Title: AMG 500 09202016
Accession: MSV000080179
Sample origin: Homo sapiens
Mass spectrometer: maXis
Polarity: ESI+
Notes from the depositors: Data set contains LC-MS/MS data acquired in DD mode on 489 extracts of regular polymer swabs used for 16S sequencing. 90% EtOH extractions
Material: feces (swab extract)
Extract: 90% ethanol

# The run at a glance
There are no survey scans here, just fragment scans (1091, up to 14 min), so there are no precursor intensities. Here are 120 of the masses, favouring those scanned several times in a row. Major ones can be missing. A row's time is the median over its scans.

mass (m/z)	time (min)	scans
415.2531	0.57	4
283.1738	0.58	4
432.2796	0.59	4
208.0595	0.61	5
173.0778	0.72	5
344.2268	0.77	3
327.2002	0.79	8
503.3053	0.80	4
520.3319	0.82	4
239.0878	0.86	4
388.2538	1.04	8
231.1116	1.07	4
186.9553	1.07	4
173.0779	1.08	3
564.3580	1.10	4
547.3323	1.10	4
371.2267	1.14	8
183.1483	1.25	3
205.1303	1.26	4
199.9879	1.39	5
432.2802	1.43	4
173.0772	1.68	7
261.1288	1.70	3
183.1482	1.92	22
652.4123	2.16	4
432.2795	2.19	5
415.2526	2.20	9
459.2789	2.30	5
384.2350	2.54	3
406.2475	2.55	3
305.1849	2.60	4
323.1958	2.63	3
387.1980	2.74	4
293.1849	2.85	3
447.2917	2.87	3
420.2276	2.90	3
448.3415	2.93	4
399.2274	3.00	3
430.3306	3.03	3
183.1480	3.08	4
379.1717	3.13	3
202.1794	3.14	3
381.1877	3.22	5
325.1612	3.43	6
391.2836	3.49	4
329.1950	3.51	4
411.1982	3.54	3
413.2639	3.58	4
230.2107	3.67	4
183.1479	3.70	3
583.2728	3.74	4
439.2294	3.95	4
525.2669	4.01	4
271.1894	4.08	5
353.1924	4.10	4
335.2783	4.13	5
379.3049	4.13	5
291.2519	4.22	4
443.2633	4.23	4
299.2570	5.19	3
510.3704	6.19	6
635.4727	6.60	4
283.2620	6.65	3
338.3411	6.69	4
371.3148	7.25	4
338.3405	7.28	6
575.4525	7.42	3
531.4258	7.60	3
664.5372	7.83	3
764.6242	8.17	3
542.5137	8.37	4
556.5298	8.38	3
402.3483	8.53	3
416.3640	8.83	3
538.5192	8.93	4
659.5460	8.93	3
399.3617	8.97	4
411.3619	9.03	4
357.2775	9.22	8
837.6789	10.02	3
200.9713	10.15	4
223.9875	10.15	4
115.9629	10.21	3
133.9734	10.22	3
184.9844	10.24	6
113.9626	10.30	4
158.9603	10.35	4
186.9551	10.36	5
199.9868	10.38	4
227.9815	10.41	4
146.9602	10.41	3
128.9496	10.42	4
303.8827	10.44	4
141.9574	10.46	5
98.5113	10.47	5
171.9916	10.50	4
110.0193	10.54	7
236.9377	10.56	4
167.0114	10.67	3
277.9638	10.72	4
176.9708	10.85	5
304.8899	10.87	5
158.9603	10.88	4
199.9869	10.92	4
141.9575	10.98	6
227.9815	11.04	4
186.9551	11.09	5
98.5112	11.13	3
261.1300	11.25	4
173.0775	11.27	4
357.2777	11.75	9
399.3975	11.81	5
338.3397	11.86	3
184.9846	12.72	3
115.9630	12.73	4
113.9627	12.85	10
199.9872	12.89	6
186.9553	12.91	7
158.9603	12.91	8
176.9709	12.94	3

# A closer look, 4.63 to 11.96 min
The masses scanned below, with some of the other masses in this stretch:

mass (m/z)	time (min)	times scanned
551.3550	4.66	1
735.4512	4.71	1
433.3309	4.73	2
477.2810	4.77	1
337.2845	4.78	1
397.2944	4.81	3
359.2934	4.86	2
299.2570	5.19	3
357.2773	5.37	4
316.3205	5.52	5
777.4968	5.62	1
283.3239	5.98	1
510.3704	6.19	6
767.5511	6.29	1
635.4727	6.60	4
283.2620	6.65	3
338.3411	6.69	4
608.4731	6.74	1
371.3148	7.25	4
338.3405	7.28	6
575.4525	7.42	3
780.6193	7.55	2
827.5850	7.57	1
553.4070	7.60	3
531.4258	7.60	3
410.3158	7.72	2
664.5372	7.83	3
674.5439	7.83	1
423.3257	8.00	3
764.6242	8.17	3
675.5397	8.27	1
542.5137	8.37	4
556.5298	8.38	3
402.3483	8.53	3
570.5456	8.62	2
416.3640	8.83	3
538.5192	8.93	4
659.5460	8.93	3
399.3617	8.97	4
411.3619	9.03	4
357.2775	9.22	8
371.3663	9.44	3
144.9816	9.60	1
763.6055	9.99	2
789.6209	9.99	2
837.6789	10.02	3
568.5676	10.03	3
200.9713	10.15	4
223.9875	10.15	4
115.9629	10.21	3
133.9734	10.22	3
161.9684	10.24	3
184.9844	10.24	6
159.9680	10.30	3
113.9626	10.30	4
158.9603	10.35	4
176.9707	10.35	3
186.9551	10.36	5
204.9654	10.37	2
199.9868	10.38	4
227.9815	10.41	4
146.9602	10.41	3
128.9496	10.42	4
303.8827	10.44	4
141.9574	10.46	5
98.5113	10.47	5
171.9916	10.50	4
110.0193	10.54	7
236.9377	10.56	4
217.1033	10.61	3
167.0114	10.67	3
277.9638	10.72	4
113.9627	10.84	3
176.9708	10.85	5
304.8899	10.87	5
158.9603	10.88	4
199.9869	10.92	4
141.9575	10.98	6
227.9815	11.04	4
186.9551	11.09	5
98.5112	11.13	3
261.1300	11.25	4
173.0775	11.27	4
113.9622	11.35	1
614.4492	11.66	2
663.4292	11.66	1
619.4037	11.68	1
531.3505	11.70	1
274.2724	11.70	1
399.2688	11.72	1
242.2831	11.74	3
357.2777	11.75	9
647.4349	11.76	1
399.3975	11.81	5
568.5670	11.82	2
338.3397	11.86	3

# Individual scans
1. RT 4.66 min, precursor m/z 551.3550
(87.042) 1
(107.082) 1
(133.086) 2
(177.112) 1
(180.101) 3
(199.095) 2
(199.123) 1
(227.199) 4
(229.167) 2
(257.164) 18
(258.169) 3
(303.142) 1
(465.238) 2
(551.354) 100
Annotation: Tentative composition C31H51O8+. A better scan would help confirm this.

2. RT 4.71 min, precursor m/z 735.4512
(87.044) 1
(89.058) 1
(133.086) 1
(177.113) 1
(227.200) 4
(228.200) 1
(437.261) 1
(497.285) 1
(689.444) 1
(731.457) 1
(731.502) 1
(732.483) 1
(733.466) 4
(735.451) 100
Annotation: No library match. No confident formula. Mass differences fit CH2O2 to 689.444. Small ions: 133.086 C6H13O3+, 87.044 C4H7O2+. Often a marker: 133.086 (polyethylene glycol unit); isomers are possible.

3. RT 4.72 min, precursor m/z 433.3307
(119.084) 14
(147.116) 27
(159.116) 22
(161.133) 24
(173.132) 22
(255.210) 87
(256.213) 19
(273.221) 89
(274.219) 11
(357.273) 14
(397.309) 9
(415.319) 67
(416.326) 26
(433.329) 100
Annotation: Ion C27H45O4+, likely [M+H]+ of C27H44O4; structure open.
Annotated peaks: 119.084: C9H11+; 147.116: C11H15+; 159.116: C12H15+; 173.132: C13H17+; 255.210: C19H27+; 397.309: C27H41O2+ (loss of 2 H2O); 415.319: C27H43O3+ (loss of H2O); 416.326: C27H44O3+•; 433.329: C27H45O4+ precursor

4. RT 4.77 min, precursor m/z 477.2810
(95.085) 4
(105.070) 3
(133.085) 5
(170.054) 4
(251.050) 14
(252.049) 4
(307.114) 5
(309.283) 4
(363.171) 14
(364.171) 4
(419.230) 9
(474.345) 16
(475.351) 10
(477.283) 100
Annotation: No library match. No confident formula. Small ions: 170.054 C6H8N3O3+, 133.085 C6H13O3+, 105.070 C8H9+, 95.085 C7H11+. Often a marker: 133.085 (polyethylene glycol unit); isomers are possible.

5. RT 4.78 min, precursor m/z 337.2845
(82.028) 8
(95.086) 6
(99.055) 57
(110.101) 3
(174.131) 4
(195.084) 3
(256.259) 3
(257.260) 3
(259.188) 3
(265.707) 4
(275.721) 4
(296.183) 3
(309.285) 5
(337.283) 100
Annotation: Tentative composition C20H37N2O2+.
Annotated peaks: 82.028: C4H4NO+; 99.055: C4H7N2O+; 337.283: C20H37N2O2+ precursor

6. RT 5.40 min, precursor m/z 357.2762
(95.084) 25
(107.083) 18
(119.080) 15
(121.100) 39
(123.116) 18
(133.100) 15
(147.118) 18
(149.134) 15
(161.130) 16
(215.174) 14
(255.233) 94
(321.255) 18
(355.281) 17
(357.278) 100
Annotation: Tentative composition C24H37O2+. A better scan would help confirm this.

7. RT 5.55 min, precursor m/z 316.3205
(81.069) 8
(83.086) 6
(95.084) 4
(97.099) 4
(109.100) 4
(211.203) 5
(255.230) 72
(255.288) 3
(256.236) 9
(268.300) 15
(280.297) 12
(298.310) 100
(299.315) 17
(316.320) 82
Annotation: Tentative composition C19H42NO2+.
Annotated peaks: 81.069: C6H9+; 83.086: C6H11+; 95.084: C7H11+; 109.100: C8H13+; 280.297: C19H38N+ (loss of 2 H2O); 298.310: C19H40NO+ (loss of H2O); 316.320: C19H42NO2+ precursor

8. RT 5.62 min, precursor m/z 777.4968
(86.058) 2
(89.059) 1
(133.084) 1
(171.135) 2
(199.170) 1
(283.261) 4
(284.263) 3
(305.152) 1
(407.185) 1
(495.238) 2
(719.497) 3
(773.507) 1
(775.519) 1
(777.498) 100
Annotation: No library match. No confident formula. Small ions: 89.059 C4H9O2+. Often a marker: 89.059 (polyethylene glycol unit); isomers are possible.

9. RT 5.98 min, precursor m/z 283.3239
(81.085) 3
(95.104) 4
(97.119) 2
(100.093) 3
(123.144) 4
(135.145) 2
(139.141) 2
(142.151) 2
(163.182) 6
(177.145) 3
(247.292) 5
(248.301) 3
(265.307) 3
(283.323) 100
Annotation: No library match. No confident formula.

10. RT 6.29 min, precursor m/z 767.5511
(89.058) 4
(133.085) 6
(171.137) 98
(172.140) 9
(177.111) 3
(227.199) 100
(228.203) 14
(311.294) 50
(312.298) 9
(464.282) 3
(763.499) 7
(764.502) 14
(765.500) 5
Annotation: Tentatively CCCCCCCCCCCC(=O)OCCOCCOCCOCCOCCOCCOCCOCCOCCOCCOC(=O)CCCCCCC or a related isomer (C40H78O13, [M+H]+).
Annotated peaks: 89.058: C4H9O2+; 133.085: C6H13O3+; 171.137: C10H19O2+; 227.199: C14H27O2+; 311.294: C20H39O2+
Structure candidates for C40H78O13 [M+H]+, most likely first: CCCCCCCCCCCC(=O)OCCOCCOCCOCCOCCOCCOCCOCCOCCOCCOC(=O)CCCCCCC, p=37%; CCCCCCCCCCCCCCCCCC(=O)OCCOCCOCCOCCOCCOCCOCCOCCOCCOCCOC(C)=O, p=13%; CCCCCCCCCCCC(=O)OCCOCCOCCOCCOCCOCCOCCOCCOCCOCCOC(=O)C(CC)CCCC, p=4%; something else, p=46%

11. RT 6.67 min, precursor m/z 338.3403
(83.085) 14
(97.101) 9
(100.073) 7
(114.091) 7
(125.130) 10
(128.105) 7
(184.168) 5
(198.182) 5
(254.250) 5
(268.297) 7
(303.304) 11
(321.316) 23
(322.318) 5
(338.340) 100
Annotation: Composition C22H44NO+; not identified further. A better scan would help confirm this.

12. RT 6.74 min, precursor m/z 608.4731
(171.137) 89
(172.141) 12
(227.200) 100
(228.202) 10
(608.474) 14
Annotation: Likely CCCCCCCCCCCC(=O)OCCOCCOCCOCCOCCOCCOC(=O)CCCCCCC or a close isomer (C32H62O9, [M+NH4]+). Class: Glycerolipids.
Annotated peaks: 171.137: C10H19O2+; 227.200: C14H27O2+; 608.474: C32H66NO9+ precursor

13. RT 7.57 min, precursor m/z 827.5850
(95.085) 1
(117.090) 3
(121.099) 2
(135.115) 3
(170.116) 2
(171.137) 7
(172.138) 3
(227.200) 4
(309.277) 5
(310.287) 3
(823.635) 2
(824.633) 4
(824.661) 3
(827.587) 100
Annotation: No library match. No confident formula. Small ions: 135.115 C10H15+, 95.085 C7H11+.

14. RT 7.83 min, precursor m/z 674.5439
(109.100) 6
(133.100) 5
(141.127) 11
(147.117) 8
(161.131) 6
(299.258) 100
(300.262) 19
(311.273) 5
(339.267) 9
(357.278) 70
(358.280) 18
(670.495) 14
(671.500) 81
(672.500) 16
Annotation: Tentative composition C42H73O6+. What was isolated is the M+1 isotope of that ion.

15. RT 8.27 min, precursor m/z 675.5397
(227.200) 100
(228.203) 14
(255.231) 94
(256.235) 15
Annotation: Tentative composition C38H75O9+. Another ion of the same compound would help confirm this.
Annotated peaks: 227.200: C14H27O2+; 255.231: C16H31O2+

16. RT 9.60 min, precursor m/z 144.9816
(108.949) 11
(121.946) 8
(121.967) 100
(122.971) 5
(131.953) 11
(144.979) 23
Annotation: Composition C2H7ClO3P+; not identified further. Some main peaks are unassigned, so the spectrum may be mixed.

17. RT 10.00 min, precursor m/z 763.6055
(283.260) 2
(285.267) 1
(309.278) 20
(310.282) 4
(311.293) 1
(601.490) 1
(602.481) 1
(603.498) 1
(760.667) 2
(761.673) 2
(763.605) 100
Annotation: Ion C44H84NaO8+, likely [M+Na]+ of C44H84O8; structure open.
Annotated peaks: 283.260: C18H35O2+; 309.278: C20H37O2+; 311.293: C20H39O2+; 763.605: C44H84NaO8+ precursor
Structure candidates for C44H84O8 [M+Na]+, most likely first: CCCCCCCCC=CCCCCCCCC(=O)OCCOCCOCCOCCOCCOC(=O)CCCCCCCCCCCCCCC (in silico), p=17%; something else, p=83%

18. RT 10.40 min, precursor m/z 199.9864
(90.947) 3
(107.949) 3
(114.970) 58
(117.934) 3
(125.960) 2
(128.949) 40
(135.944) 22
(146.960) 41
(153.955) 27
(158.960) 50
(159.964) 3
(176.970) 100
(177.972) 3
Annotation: Reads as inorganic or metal-containing ion.

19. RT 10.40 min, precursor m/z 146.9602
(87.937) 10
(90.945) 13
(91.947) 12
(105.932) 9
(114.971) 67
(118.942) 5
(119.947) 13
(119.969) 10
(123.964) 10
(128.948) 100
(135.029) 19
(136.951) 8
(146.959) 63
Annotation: Reads as inorganic or metal-containing ion.

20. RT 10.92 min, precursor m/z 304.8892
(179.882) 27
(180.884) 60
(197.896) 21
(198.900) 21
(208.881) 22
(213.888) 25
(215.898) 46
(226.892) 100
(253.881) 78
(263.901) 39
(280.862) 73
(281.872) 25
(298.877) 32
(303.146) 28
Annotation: Reads as inorganic or metal-containing ion. A better scan would help confirm this.

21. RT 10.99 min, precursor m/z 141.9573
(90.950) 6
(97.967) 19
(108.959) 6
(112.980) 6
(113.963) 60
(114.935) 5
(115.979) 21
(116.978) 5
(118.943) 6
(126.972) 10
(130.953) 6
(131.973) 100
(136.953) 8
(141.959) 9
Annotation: Reads as inorganic or metal-containing ion.

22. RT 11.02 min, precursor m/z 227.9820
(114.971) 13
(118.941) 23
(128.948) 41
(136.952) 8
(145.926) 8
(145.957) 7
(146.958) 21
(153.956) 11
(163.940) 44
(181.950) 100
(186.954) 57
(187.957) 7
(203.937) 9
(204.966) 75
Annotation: Reads as inorganic or metal-containing ion.

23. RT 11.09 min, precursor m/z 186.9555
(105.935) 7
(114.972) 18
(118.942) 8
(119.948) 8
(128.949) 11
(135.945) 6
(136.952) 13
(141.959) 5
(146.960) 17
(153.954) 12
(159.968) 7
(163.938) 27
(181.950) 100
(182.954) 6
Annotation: Reads as inorganic or metal-containing ion.

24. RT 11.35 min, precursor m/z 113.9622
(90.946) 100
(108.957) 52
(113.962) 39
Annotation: Reads as inorganic or metal-containing ion. A better scan would help confirm this.

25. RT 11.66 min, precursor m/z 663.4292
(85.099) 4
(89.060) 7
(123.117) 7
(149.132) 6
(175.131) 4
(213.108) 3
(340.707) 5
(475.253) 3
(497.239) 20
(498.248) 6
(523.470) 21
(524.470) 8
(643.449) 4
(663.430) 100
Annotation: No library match. No confident formula. Small ions: 149.132 C11H17+, 123.117 C9H15+.

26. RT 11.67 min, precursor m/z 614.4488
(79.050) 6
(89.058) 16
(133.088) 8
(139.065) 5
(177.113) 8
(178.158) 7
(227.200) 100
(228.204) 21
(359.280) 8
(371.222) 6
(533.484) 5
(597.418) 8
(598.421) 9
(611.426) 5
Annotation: Tentative composition C30H64NO11+.
Annotated peaks: 89.058: C4H9O2+; 178.158: C12H20N+; 227.200: C14H27O2+; 371.222: C16H35O9+; 597.418: C30H61O11+ (loss of NH3)
Structure candidates for C30H60O11 [M+NH4]+, most likely first: CCCCCCCCCCCC(=O)OCCOCCOCCOCCOCCOCCOCCOCCOCCO, p=43%; something else, p=57%

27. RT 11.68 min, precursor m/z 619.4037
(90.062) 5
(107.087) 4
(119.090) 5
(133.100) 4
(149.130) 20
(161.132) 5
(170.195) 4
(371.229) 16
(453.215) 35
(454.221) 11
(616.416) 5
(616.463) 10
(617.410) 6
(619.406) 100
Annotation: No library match. No confident formula. Small ions: 161.132 C12H17+, 133.100 C10H13+.

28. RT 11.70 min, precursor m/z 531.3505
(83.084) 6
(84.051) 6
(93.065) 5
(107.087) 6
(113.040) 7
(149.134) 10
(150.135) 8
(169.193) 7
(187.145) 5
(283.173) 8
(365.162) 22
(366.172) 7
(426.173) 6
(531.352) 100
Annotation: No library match. No confident formula. Small ions: 169.193 C12H25+, 83.084 C6H11+.

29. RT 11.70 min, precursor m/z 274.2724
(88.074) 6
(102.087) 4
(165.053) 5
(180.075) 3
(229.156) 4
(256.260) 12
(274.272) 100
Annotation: Composition C16H36NO2+; not identified further. A better scan would help confirm this.

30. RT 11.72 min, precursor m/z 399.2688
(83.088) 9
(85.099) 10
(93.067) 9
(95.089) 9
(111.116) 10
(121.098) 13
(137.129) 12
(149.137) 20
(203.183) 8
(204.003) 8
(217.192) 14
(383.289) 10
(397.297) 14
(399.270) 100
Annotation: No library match. No confident formula. Small ions: 111.116 C8H15+.

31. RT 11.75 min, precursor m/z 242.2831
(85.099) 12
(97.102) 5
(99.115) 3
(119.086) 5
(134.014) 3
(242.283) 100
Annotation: Composition C16H36N+; not identified further. A better scan would help confirm this.

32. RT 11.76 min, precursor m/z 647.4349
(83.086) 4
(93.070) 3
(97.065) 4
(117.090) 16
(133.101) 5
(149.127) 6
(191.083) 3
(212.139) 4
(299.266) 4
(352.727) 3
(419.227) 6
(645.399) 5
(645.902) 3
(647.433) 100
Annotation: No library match. No confident formula. Small ions: 149.127 C6H17N2O2+, 97.065 C6H9O+, 93.070 C7H9+.

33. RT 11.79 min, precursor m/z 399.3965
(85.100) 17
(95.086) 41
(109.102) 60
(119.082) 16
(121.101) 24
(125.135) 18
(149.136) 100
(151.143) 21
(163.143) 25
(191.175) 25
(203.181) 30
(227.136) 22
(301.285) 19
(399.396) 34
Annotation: Tentative composition C29H51+. A better scan would help confirm this. Some main peaks are unassigned, so the spectrum may be mixed.

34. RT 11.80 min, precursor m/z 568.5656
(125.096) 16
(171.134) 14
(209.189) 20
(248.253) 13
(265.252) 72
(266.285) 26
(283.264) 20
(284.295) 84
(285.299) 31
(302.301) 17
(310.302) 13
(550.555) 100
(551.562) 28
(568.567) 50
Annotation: Ion C36H74NO3+, likely [M+H]+ of C36H73NO3; structure open.
Annotated peaks: 125.096: C8H13O+; 209.189: C14H25O+; 265.252: C18H33O+; 284.295: C18H38NO+; 302.301: C18H40NO2+; 550.555: C36H72NO2+ (loss of H2O); 568.567: C36H74NO3+ precursor
Structure candidates for C36H73NO3 [M+H]+, most likely first: (2-amino-3-hydroxyoctadecyl) octadecanoate, CCCCCCCCCCCCCCCCCC(=O)OCC(N)C(O)CCCCCCCCCCCCCCC, p=16%; something else, p=84%

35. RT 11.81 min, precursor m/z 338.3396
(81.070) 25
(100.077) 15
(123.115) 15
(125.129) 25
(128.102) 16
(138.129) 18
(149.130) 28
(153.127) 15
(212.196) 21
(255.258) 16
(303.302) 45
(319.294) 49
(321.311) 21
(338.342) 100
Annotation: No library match. No confident formula. Mass differences fit NH3 to 321.311. Small ions: 81.070 C6H9+.

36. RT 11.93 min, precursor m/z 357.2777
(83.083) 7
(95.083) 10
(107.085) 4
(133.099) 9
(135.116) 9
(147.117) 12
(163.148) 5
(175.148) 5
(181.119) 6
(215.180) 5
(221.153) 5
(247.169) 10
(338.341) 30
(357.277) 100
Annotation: Tentative composition C24H37O2+.

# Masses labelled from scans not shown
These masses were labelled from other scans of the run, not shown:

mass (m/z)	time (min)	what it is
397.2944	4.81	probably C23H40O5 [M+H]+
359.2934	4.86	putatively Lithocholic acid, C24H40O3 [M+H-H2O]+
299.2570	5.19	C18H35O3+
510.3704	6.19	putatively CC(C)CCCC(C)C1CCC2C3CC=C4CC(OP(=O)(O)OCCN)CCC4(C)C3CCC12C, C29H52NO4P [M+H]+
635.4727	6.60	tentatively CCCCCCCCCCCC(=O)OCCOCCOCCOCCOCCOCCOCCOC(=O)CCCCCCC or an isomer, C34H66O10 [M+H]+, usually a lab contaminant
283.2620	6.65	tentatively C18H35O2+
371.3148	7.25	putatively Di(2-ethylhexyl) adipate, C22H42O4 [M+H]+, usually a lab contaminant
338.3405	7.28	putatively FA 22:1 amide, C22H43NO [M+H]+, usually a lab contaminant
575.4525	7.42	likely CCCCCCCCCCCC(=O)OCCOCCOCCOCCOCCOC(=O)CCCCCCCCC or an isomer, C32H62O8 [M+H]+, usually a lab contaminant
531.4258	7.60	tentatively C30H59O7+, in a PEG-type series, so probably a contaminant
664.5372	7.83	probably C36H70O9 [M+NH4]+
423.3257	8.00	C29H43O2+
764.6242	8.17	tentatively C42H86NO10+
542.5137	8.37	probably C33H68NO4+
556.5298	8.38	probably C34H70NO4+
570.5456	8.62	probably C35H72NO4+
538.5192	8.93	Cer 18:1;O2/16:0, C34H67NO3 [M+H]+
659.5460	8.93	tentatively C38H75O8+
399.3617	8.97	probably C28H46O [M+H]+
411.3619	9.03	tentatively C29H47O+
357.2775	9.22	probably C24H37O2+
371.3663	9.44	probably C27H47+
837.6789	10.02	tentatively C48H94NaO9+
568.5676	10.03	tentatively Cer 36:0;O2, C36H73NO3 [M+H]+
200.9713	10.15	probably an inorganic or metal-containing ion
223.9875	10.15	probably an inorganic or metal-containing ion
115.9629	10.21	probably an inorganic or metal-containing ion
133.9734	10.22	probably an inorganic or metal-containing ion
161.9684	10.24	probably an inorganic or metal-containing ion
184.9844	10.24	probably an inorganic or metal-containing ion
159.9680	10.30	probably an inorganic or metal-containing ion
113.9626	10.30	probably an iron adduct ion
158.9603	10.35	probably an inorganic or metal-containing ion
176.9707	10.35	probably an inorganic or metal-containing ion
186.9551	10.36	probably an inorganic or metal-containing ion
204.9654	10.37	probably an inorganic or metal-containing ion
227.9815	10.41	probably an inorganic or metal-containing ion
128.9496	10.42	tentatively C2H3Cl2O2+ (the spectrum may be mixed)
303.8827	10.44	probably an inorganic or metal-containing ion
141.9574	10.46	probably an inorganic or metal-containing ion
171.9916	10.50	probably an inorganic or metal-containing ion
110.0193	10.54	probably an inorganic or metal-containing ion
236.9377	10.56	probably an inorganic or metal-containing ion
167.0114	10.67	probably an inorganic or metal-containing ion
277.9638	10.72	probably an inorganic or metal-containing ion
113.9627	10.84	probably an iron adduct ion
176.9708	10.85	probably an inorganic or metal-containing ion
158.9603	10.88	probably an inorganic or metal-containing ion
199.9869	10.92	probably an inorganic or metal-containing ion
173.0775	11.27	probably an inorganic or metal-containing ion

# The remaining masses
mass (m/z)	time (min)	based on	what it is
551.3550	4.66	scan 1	tentatively C31H51O8+
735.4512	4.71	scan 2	no label
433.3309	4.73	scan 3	probably C27H44O4 [M+H]+
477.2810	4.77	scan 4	no label
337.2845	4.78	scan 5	tentatively C20H37N2O2+
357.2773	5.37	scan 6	tentatively C24H37O2+
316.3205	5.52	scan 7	tentatively C19H42NO2+
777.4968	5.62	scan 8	no label
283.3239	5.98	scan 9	no label
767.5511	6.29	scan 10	tentatively CCCCCCCCCCCC(=O)OCCOCCOCCOCCOCCOCCOCCOCCOCCOCCOC(=O)CCCCCCC or an isomer, C40H78O13 [M+H]+, usually a lab contaminant
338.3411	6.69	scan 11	probably C22H44NO+
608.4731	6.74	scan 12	likely CCCCCCCCCCCC(=O)OCCOCCOCCOCCOCCOCCOC(=O)CCCCCCC or an isomer, C32H62O9 [M+NH4]+, usually a lab contaminant
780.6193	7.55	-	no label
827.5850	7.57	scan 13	no label
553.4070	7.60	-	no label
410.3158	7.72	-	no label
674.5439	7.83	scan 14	perhaps an isotope peak of C42H73O6+
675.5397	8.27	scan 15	tentatively C38H75O9+
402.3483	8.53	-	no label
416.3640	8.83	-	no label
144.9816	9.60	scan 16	probably C2H7ClO3P+ (the spectrum may be mixed)
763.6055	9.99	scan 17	probably C44H84O8 [M+Na]+
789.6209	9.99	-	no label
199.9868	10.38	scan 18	probably an inorganic or metal-containing ion
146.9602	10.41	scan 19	probably an inorganic or metal-containing ion
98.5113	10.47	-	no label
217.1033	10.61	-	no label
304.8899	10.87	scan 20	probably an inorganic or metal-containing ion
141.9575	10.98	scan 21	probably an inorganic or metal-containing ion
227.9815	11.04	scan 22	probably an inorganic or metal-containing ion
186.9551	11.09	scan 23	probably an inorganic or metal-containing ion
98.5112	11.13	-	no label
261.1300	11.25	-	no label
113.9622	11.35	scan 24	probably an inorganic or metal-containing ion
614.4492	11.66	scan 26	tentatively C30H64NO11+
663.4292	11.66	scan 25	no label
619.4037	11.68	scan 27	no label
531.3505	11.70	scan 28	no label
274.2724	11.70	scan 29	probably C16H36NO2+
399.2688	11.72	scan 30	no label
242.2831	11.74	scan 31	probably C16H36N+
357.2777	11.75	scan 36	tentatively C24H37O2+
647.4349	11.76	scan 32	no label
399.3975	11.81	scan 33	tentatively C29H51+ (the spectrum may be mixed)
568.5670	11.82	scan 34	probably C36H73NO3 [M+H]+
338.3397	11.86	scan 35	no label